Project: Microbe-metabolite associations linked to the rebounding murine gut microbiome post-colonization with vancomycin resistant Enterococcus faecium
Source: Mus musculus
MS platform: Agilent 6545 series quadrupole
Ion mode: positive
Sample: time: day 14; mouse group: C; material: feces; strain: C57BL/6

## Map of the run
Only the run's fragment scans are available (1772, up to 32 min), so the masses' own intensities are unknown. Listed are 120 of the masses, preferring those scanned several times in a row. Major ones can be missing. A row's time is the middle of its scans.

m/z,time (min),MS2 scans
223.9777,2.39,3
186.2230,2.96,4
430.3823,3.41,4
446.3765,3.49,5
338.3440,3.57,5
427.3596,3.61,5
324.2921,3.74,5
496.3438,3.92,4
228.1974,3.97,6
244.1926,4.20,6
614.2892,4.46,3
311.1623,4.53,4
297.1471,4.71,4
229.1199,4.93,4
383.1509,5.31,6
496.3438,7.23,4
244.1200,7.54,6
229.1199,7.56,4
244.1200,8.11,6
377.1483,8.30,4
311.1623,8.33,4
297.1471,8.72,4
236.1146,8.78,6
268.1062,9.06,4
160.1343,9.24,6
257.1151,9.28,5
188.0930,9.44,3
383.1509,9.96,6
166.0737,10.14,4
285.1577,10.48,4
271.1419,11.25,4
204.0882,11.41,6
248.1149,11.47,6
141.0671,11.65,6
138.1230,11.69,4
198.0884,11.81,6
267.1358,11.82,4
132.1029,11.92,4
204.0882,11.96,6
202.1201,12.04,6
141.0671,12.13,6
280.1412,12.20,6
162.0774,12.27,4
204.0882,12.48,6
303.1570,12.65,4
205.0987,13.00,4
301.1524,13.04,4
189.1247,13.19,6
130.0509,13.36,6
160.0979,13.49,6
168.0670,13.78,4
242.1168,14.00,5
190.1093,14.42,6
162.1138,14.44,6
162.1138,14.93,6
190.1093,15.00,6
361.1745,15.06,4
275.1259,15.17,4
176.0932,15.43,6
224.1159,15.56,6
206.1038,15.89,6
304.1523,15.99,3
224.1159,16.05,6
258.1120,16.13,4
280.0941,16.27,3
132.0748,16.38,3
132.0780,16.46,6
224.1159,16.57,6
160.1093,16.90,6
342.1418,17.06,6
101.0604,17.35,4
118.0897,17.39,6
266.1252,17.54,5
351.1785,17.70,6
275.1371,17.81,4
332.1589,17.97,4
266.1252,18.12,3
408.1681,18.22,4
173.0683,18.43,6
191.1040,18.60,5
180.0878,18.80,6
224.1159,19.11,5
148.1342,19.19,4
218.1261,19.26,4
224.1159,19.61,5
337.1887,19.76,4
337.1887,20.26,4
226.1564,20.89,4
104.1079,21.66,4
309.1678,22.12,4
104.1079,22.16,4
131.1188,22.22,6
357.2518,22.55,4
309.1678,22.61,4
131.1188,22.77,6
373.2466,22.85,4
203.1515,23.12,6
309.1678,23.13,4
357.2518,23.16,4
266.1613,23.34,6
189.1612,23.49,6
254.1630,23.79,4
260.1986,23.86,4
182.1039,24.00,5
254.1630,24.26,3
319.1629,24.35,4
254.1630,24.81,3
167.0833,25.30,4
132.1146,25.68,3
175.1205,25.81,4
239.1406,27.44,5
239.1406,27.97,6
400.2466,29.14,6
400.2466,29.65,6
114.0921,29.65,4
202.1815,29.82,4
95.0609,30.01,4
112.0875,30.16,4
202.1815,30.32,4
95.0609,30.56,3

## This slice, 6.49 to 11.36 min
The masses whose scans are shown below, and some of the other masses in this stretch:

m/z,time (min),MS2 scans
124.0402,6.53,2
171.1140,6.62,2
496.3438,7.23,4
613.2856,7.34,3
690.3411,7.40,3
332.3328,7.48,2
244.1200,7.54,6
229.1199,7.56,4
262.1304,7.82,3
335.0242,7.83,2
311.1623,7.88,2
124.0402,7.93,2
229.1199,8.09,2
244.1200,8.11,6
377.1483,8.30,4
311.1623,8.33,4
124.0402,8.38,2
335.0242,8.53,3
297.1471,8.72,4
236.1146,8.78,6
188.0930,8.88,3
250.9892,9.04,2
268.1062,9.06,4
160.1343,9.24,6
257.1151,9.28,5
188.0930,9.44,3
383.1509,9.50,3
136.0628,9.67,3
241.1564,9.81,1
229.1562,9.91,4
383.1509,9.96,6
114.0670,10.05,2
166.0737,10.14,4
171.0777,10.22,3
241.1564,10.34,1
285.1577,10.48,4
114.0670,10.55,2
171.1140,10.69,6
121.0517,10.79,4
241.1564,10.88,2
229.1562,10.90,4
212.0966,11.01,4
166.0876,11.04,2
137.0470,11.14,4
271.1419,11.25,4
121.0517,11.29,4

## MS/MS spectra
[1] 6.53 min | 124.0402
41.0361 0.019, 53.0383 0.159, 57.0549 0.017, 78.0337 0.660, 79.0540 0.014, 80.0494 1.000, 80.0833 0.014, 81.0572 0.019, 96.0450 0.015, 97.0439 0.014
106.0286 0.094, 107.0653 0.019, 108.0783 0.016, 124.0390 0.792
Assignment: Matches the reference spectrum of nicotinic acid. Formula C6H5NO2, ion [M+H]+, structure O=C(O)c1cccnc1. The isomer Isonicotinic acid (O=C(O)c1ccncc1) fits about as well. Compound class: Pyridines and derivatives.
Peaks: 124.0390 = precursor; 106.0286 = C6H4NO+; 80.0494 = C5H6N+; 78.0337 = C5H4N+; 53.0383 = C4H5+

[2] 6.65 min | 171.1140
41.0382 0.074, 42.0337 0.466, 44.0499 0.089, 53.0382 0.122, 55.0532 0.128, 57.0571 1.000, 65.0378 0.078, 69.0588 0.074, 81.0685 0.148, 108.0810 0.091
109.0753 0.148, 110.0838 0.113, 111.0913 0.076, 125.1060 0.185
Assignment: C8H15N2O2+; most likely C8H14N2O2 as [M+H]+. No structure assigned. Confidence 0.95.
Peaks: 111.0913 = C6H11N2+; 109.0753 = C6H9N2+; 108.0810 = C7H10N+; 65.0378 = C5H5+; 53.0382 = C4H5+; 44.0499 = C2H6N+; 42.0337 = C2H4N+; 41.0382 = C3H5+

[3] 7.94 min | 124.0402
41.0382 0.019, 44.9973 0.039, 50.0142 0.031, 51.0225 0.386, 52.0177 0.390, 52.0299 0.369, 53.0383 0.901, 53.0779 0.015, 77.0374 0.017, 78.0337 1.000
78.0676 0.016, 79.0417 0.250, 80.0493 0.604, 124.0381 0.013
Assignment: C6H5NO2, seen as [M+H]+. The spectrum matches nicotinic acid, O=C(O)c1cccnc1 (MSI level 2). Class: Organoheterocyclic compounds / Pyridines and derivatives.
Peaks: 124.0381 = precursor; 80.0493 = C5H6N+; 79.0417 = C5H5N+•; 78.0337 = C5H4N+; 53.0383 = C4H5+; 52.0177 = C3H2N+; 51.0225 = C4H3+; 44.9973 = CHO2+

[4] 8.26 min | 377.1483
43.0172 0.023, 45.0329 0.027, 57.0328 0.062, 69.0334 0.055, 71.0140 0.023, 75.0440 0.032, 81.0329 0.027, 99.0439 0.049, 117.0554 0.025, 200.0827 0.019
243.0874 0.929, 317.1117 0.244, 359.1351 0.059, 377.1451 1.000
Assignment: [M+H]+, C17H20N4O6, Cc1cc2nc3c(O)nc(=O)nc-3n(CC(O)C(O)C(O)CO)c2cc1C, Riboflavin [level 2]. Belongs to Organoheterocyclic compounds > Pteridines and derivatives.
Peaks: 377.1451 = precursor; 359.1351 = C17H19N4O5+; 243.0874 = C12H11N4O2+; 117.0554 = C5H9O3+; 99.0439 = C5H7O2+; 81.0329 = C5H5O+; 75.0440 = C3H7O2+; 69.0334 = C4H5O+; 57.0328 = C3H5O+

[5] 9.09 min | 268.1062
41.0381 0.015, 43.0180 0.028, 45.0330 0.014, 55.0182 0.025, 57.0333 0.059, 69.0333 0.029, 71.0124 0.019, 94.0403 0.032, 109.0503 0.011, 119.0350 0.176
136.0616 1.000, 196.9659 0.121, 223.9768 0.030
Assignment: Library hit: Adenosine; C10H13N5O4; [M+H]+; c1nc2c(N)ncnc2n1C1OC(CO)C(O)C1O. Belongs to Nucleosides, nucleotides, and analogues / Purine nucleosides.
Peaks: 136.0616 = C5H6N5+ protonated adenine; 119.0350 = C5H3N4+; 94.0403 = C4H4N3+; 57.0333 = C3H5O+; 55.0182 = C3H3O+

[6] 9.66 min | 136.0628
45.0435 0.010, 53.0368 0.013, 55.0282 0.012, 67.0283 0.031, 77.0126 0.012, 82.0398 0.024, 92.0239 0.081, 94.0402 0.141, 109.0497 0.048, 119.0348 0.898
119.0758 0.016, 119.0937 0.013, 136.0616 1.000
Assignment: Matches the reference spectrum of Adenine. Formula C5H5N5, ion [M+H]+, structure Nc1ncnc2[nH]cnc12. Class: Organoheterocyclic compounds / Imidazopyrimidines.
Peaks: 136.0616 = precursor; 119.0348 = C5H3N4+; 94.0402 = C4H4N3+; 92.0239 = C4H2N3+; 82.0398 = C3H4N3+; 67.0283 = C3H3N2+

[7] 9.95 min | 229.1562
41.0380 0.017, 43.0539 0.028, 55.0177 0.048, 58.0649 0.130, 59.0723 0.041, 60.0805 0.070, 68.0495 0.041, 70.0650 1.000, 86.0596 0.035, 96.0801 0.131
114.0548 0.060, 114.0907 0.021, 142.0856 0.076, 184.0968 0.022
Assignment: Ion formula C11H21N2O3+; adduct and structure open. Confidence 0.99. Class: Carboxylic acids and derivatives.
Peaks: 142.0856 = C7H12NO2+; 114.0548 = C5H8NO2+; 96.0801 = C6H10N+; 70.0650 = C4H8N+; 68.0495 = C4H6N+; 60.0805 = C3H10N+; 58.0649 = C3H8N+; 55.0177 = C3H3O+

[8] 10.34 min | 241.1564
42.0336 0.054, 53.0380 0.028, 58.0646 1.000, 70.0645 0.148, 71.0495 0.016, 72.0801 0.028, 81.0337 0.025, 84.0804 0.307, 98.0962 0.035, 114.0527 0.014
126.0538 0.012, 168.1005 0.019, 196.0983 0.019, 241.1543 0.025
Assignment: Ion formula C12H21N2O3+; adduct and structure open. Confidence 1.00. Class: Carboxylic acids and derivatives.
Peaks: 241.1543 = precursor; 84.0804 = C5H10N+; 70.0645 = C4H8N+; 58.0646 = C3H8N+; 42.0336 = C2H4N+

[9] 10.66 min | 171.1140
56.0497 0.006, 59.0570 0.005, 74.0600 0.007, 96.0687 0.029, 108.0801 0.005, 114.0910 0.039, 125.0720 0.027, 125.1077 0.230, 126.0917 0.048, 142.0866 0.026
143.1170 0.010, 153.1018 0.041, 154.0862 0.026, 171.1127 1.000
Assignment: Ion formula C8H15N2O2+; adduct and structure open. Confidence 1.00. Class: Carboxylic acids and derivatives.
Candidates for C8H14N2O2 [M+H]+, with the chance of each: O=C(O)C1CC2CCCNC2N1 0.08; O=C(O)C1CN2CCCC2CN1 0.03; not listed 0.89
Peaks: 171.1127 = precursor; 154.0862 = C8H12NO2+; 153.1018 = C8H13N2O+; 143.1170 = C7H15N2O+; 142.0866 = C7H12NO2+; 126.0917 = C7H12NO+; 125.1077 = C7H13N2+; 114.0910 = C6H12NO+

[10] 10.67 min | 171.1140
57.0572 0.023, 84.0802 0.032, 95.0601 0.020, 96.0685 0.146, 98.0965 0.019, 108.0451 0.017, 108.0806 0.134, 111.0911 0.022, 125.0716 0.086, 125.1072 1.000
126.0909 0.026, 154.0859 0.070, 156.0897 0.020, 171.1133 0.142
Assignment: C8H15N2O2+; most likely C8H14N2O2 as [M+H]+. No structure assigned. Confidence 0.88. Class: Carboxylic acids and derivatives.
Peaks: 171.1133 = precursor; 154.0859 = C8H12NO2+; 125.1072 = C7H13N2+; 125.0716 = C6H9N2O+; 108.0806 = C7H10N+

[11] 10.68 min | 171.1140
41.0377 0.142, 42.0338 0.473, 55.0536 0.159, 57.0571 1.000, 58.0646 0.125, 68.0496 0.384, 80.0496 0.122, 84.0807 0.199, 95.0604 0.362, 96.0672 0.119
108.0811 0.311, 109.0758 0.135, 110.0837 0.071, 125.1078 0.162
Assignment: Ion formula C8H15N2O2+; adduct and structure open. Confidence 0.99.
Peaks: 125.1078 = C7H13N2+; 109.0758 = C6H9N2+; 108.0811 = C7H10N+; 95.0604 = C5H7N2+; 84.0807 = C5H10N+; 80.0496 = C5H6N+; 68.0496 = C4H6N+; 58.0646 = C3H8N+; 55.0536 = C4H7+; 42.0338 = C2H4N+; 41.0377 = C3H5+

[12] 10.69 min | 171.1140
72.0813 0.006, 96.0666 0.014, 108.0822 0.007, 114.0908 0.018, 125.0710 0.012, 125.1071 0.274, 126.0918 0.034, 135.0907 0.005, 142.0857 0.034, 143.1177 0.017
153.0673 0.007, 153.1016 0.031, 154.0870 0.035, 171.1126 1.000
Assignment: Ion formula C8H15N2O2+; adduct and structure open. Confidence 1.00. Class: Carboxylic acids and derivatives.
Candidates for C8H14N2O2 [M+H]+, with the chance of each: O=C(O)C1CC2CCCNC2N1 0.08; O=C(O)C1CN2CCCC2CN1 0.03; not listed 0.89
Peaks: 171.1126 = precursor; 154.0870 = C8H12NO2+; 153.1016 = C8H13N2O+; 143.1177 = C7H15N2O+; 142.0857 = C7H12NO2+; 126.0918 = C7H12NO+; 125.1071 = C7H13N2+; 125.0710 = C6H9N2O+; 114.0908 = C6H12NO+

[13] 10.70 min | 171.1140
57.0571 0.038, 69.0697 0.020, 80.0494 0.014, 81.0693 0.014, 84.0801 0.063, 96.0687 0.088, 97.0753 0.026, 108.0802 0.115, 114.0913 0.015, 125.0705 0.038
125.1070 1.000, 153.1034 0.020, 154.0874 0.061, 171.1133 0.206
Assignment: C8H15N2O2+; most likely C8H14N2O2 as [M+H]+. No structure assigned. Confidence 0.89. Class: Carboxylic acids and derivatives.
Peaks: 171.1133 = precursor; 125.1070 = C7H13N2+; 108.0802 = C7H10N+; 84.0801 = C5H10N+

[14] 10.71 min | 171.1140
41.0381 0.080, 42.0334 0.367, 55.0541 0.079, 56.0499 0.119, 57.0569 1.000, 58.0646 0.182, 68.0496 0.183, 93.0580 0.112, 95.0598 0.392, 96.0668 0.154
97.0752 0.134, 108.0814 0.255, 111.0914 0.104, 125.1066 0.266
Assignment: C8H15N2O2+; most likely C8H14N2O2 as [M+H]+. No structure assigned. Confidence 0.95.
Peaks: 125.1066 = C7H13N2+; 111.0914 = C6H11N2+; 108.0814 = C7H10N+; 97.0752 = C5H9N2+; 95.0598 = C5H7N2+; 93.0580 = C6H7N+•; 68.0496 = C4H6N+; 58.0646 = C3H8N+; 56.0499 = C3H6N+; 55.0541 = C4H7+; 42.0334 = C2H4N+; 41.0381 = C3H5+

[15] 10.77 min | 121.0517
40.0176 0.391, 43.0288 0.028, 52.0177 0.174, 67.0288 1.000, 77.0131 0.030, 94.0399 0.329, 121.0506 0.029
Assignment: [M+H]+ of Purine (C5H4N4); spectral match. c1ncc2nc[nH]c2n1. Compound class: Imidazopyrimidines.
Peaks: 121.0506 = precursor; 94.0399 = C4H4N3+; 67.0288 = C3H3N2+; 52.0177 = C3H2N+; 40.0176 = C2H2N+

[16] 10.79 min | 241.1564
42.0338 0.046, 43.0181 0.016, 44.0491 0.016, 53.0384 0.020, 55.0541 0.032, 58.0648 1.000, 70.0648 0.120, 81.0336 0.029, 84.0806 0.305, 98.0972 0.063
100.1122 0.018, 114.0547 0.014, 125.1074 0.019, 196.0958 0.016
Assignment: Ion formula C12H21N2O3+; adduct and structure open. Confidence 1.00. Class: Carboxylic acids and derivatives.
Peaks: 98.0972 = C6H12N+; 84.0806 = C5H10N+; 70.0648 = C4H8N+; 58.0648 = C3H8N+; 42.0338 = C2H4N+

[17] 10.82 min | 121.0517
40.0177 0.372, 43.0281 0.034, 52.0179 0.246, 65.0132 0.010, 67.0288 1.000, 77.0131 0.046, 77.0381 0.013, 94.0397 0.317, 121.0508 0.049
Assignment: Neutral formula C5H4N4 ([M+H]+); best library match Purine, SMILES c1ncc2nc[nH]c2n1. Compound class: Organoheterocyclic compounds / Imidazopyrimidines.
Peaks: 121.0508 = precursor; 94.0397 = C4H4N3+; 67.0288 = C3H3N2+; 52.0179 = C3H2N+; 40.0177 = C2H2N+

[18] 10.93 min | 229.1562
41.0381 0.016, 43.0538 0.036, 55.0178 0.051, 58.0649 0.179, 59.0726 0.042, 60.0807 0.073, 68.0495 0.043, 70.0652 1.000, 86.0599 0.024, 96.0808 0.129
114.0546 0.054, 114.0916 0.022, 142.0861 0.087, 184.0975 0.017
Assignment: Ion formula C11H21N2O3+; adduct and structure open. Confidence 0.99. Class: Carboxylic acids and derivatives.
Peaks: 142.0861 = C7H12NO2+; 114.0546 = C5H8NO2+; 96.0808 = C6H10N+; 70.0652 = C4H8N+; 68.0495 = C4H6N+; 60.0807 = C3H10N+; 58.0649 = C3H8N+; 55.0178 = C3H3O+

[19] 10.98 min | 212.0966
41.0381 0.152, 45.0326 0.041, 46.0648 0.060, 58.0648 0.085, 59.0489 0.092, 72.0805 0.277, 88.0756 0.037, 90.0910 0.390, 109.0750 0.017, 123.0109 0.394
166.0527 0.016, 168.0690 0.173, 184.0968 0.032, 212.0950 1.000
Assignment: Ion formula C7H18NO4S+; adduct and structure open. Confidence 1.00. Class: Organic sulfonic acids and derivatives.
Peaks: 212.0950 = precursor; 168.0690 = C5H14NO3S+; 123.0109 = C3H7O3S+; 90.0910 = C4H12NO+; 88.0756 = C4H10NO+; 72.0805 = C4H10N+; 59.0489 = C3H7O+; 58.0648 = C3H8N+; 46.0648 = C2H8N+; 45.0326 = C2H5O+; 41.0381 = C3H5+

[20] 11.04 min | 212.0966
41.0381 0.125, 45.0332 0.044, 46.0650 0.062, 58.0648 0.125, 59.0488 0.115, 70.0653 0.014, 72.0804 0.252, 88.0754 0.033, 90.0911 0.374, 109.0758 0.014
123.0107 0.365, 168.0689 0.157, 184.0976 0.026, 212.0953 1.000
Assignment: Ion formula C7H18NO4S+; adduct and structure open. Confidence 1.00. Class: Organic sulfonic acids and derivatives.
Peaks: 212.0953 = precursor; 168.0689 = C5H14NO3S+; 123.0107 = C3H7O3S+; 90.0911 = C4H12NO+; 88.0754 = C4H10NO+; 72.0804 = C4H10N+; 59.0488 = C3H7O+; 58.0648 = C3H8N+; 46.0650 = C2H8N+; 45.0332 = C2H5O+; 41.0381 = C3H5+

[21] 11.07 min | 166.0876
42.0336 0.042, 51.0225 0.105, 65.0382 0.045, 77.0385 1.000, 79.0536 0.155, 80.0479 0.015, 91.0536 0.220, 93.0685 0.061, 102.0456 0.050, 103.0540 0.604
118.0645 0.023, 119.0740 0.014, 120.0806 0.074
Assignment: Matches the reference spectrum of Phenylalanine. Formula C9H11NO2, ion [M+H]+, structure NC(Cc1ccccc1)C(=O)O. Class: Carboxylic acids and derivatives.
Peaks: 120.0806 = C8H10N+ phenylalanine immonium; 118.0645 = C8H8N+; 103.0540 = C8H7+; 91.0536 = C7H7+ benzyl/tropylium; 79.0536 = C6H7+; 77.0385 = C6H5+ phenyl; 65.0382 = C5H5+; 51.0225 = C4H3+; 42.0336 = C2H4N+

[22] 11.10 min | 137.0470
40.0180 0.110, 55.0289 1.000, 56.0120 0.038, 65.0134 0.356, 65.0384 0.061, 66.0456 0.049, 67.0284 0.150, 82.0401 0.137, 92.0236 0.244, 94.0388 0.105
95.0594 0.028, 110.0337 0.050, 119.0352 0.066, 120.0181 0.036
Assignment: [M+H]+ of Hypoxanthine (C5H4N4O); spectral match. Oc1ncnc2[nH]cnc12. Belongs to Imidazopyrimidines.
Peaks: 119.0352 = C5H3N4+; 92.0236 = C4H2N3+; 82.0401 = C3H4N3+; 67.0284 = C3H3N2+; 65.0134 = C3HN2+; 55.0289 = C2H3N2+; 40.0180 = C2H2N+

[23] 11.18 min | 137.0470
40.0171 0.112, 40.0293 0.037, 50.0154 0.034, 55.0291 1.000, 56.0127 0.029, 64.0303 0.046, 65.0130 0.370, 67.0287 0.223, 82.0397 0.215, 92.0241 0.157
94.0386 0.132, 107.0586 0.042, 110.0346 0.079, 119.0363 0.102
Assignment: Neutral formula C5H4N4O ([M+H]+); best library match Hypoxanthine, SMILES Oc1ncnc2[nH]cnc12. Belongs to Organoheterocyclic compounds / Imidazopyrimidines.
Peaks: 110.0346 = C4H4N3O+; 92.0241 = C4H2N3+; 82.0397 = C3H4N3+; 67.0287 = C3H3N2+; 65.0130 = C3HN2+; 56.0127 = C2H2NO+; 55.0291 = C2H3N2+

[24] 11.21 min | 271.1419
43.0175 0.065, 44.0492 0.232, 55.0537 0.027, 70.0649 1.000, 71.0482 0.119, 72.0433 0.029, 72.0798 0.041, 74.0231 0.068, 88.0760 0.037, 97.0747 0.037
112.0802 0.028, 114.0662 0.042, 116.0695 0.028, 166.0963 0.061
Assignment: C11H19N4O4+; most likely C11H18N4O4 as [M+H]+. No structure assigned. Confidence 0.97. Class: Carboxylic acids and derivatives.
Candidates for C11H18N4O4 [M+H]+, with the chance of each: CC(=O)NC(CCCN=C1NC(=O)C(C)N1)C(=O)O (in silico) 0.22; not listed 0.78
Peaks: 166.0963 = C8H12N3O+; 114.0662 = C4H8N3O+; 74.0231 = C2H4NO2+; 72.0798 = C4H10N+; 71.0482 = C4H7O+; 70.0649 = C4H8N+; 44.0492 = C2H6N+; 43.0175 = C2H3O+

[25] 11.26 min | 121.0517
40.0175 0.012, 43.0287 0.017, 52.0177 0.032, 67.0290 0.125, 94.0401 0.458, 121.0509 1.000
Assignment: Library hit: Purine; C5H4N4; [M+H]+; c1ncc2nc[nH]c2n1. (Organoheterocyclic compounds > Imidazopyrimidines).
Peaks: 121.0509 = precursor; 94.0401 = C4H4N3+; 67.0290 = C3H3N2+; 52.0177 = C3H2N+; 40.0175 = C2H2N+

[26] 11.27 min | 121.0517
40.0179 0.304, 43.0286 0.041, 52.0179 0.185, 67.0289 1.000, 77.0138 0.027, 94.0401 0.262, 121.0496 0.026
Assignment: Purine, C5H4N4, [M+H]+, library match (level 2). SMILES n1cnc2[nH]cnc2c1. Class: Organoheterocyclic compounds / Imidazopyrimidines.
Peaks: 121.0496 = precursor; 94.0401 = C4H4N3+; 67.0289 = C3H3N2+; 52.0179 = C3H2N+; 40.0179 = C2H2N+

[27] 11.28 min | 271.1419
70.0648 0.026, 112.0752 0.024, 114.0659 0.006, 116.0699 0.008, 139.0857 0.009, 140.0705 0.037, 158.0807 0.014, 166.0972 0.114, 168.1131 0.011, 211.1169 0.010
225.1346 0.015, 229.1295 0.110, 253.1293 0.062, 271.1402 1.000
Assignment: C11H19N4O4+; most likely C11H18N4O4 as [M+H]+. No structure assigned. Confidence 0.95. Class: Carboxylic acids and derivatives.
Candidates for C11H18N4O4 [M+H]+, with the chance of each: CC(=O)NC(CCCN=C1NC(=O)C(C)N1)C(=O)O (in silico) 0.20; not listed 0.80
Peaks: 271.1402 = precursor; 253.1293 = C11H17N4O3+; 229.1295 = C9H17N4O3+; 225.1346 = C10H17N4O2+; 168.1131 = C8H14N3O+; 166.0972 = C8H12N3O+; 158.0807 = C7H12NO3+; 140.0705 = C7H10NO2+; 139.0857 = C7H11N2O+; 116.0699 = C5H10NO2+; 114.0659 = C4H8N3O+; 112.0752 = C6H10NO+; 70.0648 = C4H8N+

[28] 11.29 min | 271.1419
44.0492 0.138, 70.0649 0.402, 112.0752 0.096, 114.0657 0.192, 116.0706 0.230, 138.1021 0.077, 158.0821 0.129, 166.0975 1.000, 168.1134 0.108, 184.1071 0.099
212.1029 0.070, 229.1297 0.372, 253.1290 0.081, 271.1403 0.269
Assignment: C11H19N4O4+; most likely C11H18N4O4 as [M+H]+. No structure assigned. Confidence 0.99. Class: Carboxylic acids and derivatives.
Candidates for C11H18N4O4 [M+H]+, with the chance of each: CC(=O)NC(CCCN=C1NC(=O)C(C)N1)C(=O)O (in silico) 0.20; not listed 0.80
Peaks: 271.1403 = precursor; 253.1290 = C11H17N4O3+; 229.1297 = C9H17N4O3+; 212.1029 = C9H14N3O3+; 184.1071 = C8H14N3O2+; 168.1134 = C8H14N3O+; 166.0975 = C8H12N3O+; 138.1021 = C7H12N3+; 116.0706 = C5H10NO2+; 114.0657 = C4H8N3O+; 112.0752 = C6H10NO+; 70.0649 = C4H8N+; 44.0492 = C2H6N+

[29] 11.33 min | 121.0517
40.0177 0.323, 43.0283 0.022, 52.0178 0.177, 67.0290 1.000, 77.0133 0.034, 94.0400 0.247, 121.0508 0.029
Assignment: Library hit: Purine; C5H4N4; [M+H]+; c1ncc2nc[nH]c2n1. (Imidazopyrimidines).
Peaks: 121.0508 = precursor; 94.0400 = C4H4N3+; 67.0290 = C3H3N2+; 52.0178 = C3H2N+; 40.0177 = C2H2N+

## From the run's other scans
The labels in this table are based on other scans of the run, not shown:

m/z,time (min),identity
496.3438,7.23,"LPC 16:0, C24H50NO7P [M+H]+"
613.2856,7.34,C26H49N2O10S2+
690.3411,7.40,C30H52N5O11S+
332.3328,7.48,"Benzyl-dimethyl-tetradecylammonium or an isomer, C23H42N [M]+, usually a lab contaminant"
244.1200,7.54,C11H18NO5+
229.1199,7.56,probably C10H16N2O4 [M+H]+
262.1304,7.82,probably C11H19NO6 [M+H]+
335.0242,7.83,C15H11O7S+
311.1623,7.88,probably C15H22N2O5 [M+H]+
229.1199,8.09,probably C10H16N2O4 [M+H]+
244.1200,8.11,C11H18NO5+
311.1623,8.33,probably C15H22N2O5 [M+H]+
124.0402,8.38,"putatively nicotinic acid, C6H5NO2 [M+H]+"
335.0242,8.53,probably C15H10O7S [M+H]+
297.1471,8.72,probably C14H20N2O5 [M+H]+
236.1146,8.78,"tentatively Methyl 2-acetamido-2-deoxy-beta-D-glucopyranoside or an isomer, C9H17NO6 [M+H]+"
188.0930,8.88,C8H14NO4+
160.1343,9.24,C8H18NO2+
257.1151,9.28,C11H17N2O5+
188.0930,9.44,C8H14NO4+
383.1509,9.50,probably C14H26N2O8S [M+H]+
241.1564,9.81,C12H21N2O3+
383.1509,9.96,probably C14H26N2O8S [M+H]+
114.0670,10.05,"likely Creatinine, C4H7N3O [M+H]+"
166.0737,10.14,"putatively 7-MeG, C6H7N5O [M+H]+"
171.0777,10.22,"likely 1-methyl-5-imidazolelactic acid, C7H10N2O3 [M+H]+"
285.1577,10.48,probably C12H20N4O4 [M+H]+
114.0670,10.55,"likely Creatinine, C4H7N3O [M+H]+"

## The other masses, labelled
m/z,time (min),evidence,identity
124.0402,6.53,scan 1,"putatively nicotinic acid or an isomer, C6H5NO2 [M+H]+"
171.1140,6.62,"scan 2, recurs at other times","probably C8H14N2O2 [M+H]+ (perhaps background, or a peak's tail)"
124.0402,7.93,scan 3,"putatively nicotinic acid, C6H5NO2 [M+H]+"
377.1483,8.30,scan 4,"putatively Riboflavin, C17H20N4O6 [M+H]+"
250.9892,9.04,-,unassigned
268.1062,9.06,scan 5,"putatively Adenosine, C10H13N5O4 [M+H]+"
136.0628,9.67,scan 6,"putatively Adenine, C5H5N5 [M+H]+"
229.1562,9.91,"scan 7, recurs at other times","C11H21N2O3+ (perhaps background, or a peak's tail)"
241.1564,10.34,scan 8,C12H21N2O3+
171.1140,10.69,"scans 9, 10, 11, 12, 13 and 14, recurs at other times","probably C8H14N2O2 [M+H]+ (perhaps background, or a peak's tail)"
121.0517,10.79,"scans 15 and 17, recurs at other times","putatively Purine, C5H4N4 [M+H]+ (perhaps background, or a peak's tail)"
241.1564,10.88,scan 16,C12H21N2O3+
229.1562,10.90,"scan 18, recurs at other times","C11H21N2O3+ (perhaps background, or a peak's tail)"
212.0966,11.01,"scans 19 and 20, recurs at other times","C7H18NO4S+ (perhaps background, or a peak's tail)"
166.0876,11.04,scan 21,"putatively Phenylalanine, C9H11NO2 [M+H]+"
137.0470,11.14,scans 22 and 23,"putatively Hypoxanthine, C5H4N4O [M+H]+"
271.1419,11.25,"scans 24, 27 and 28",probably C11H18N4O4 [M+H]+
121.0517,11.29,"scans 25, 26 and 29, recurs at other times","putatively Purine, C5H4N4 [M+H]+ (perhaps background, or a peak's tail)"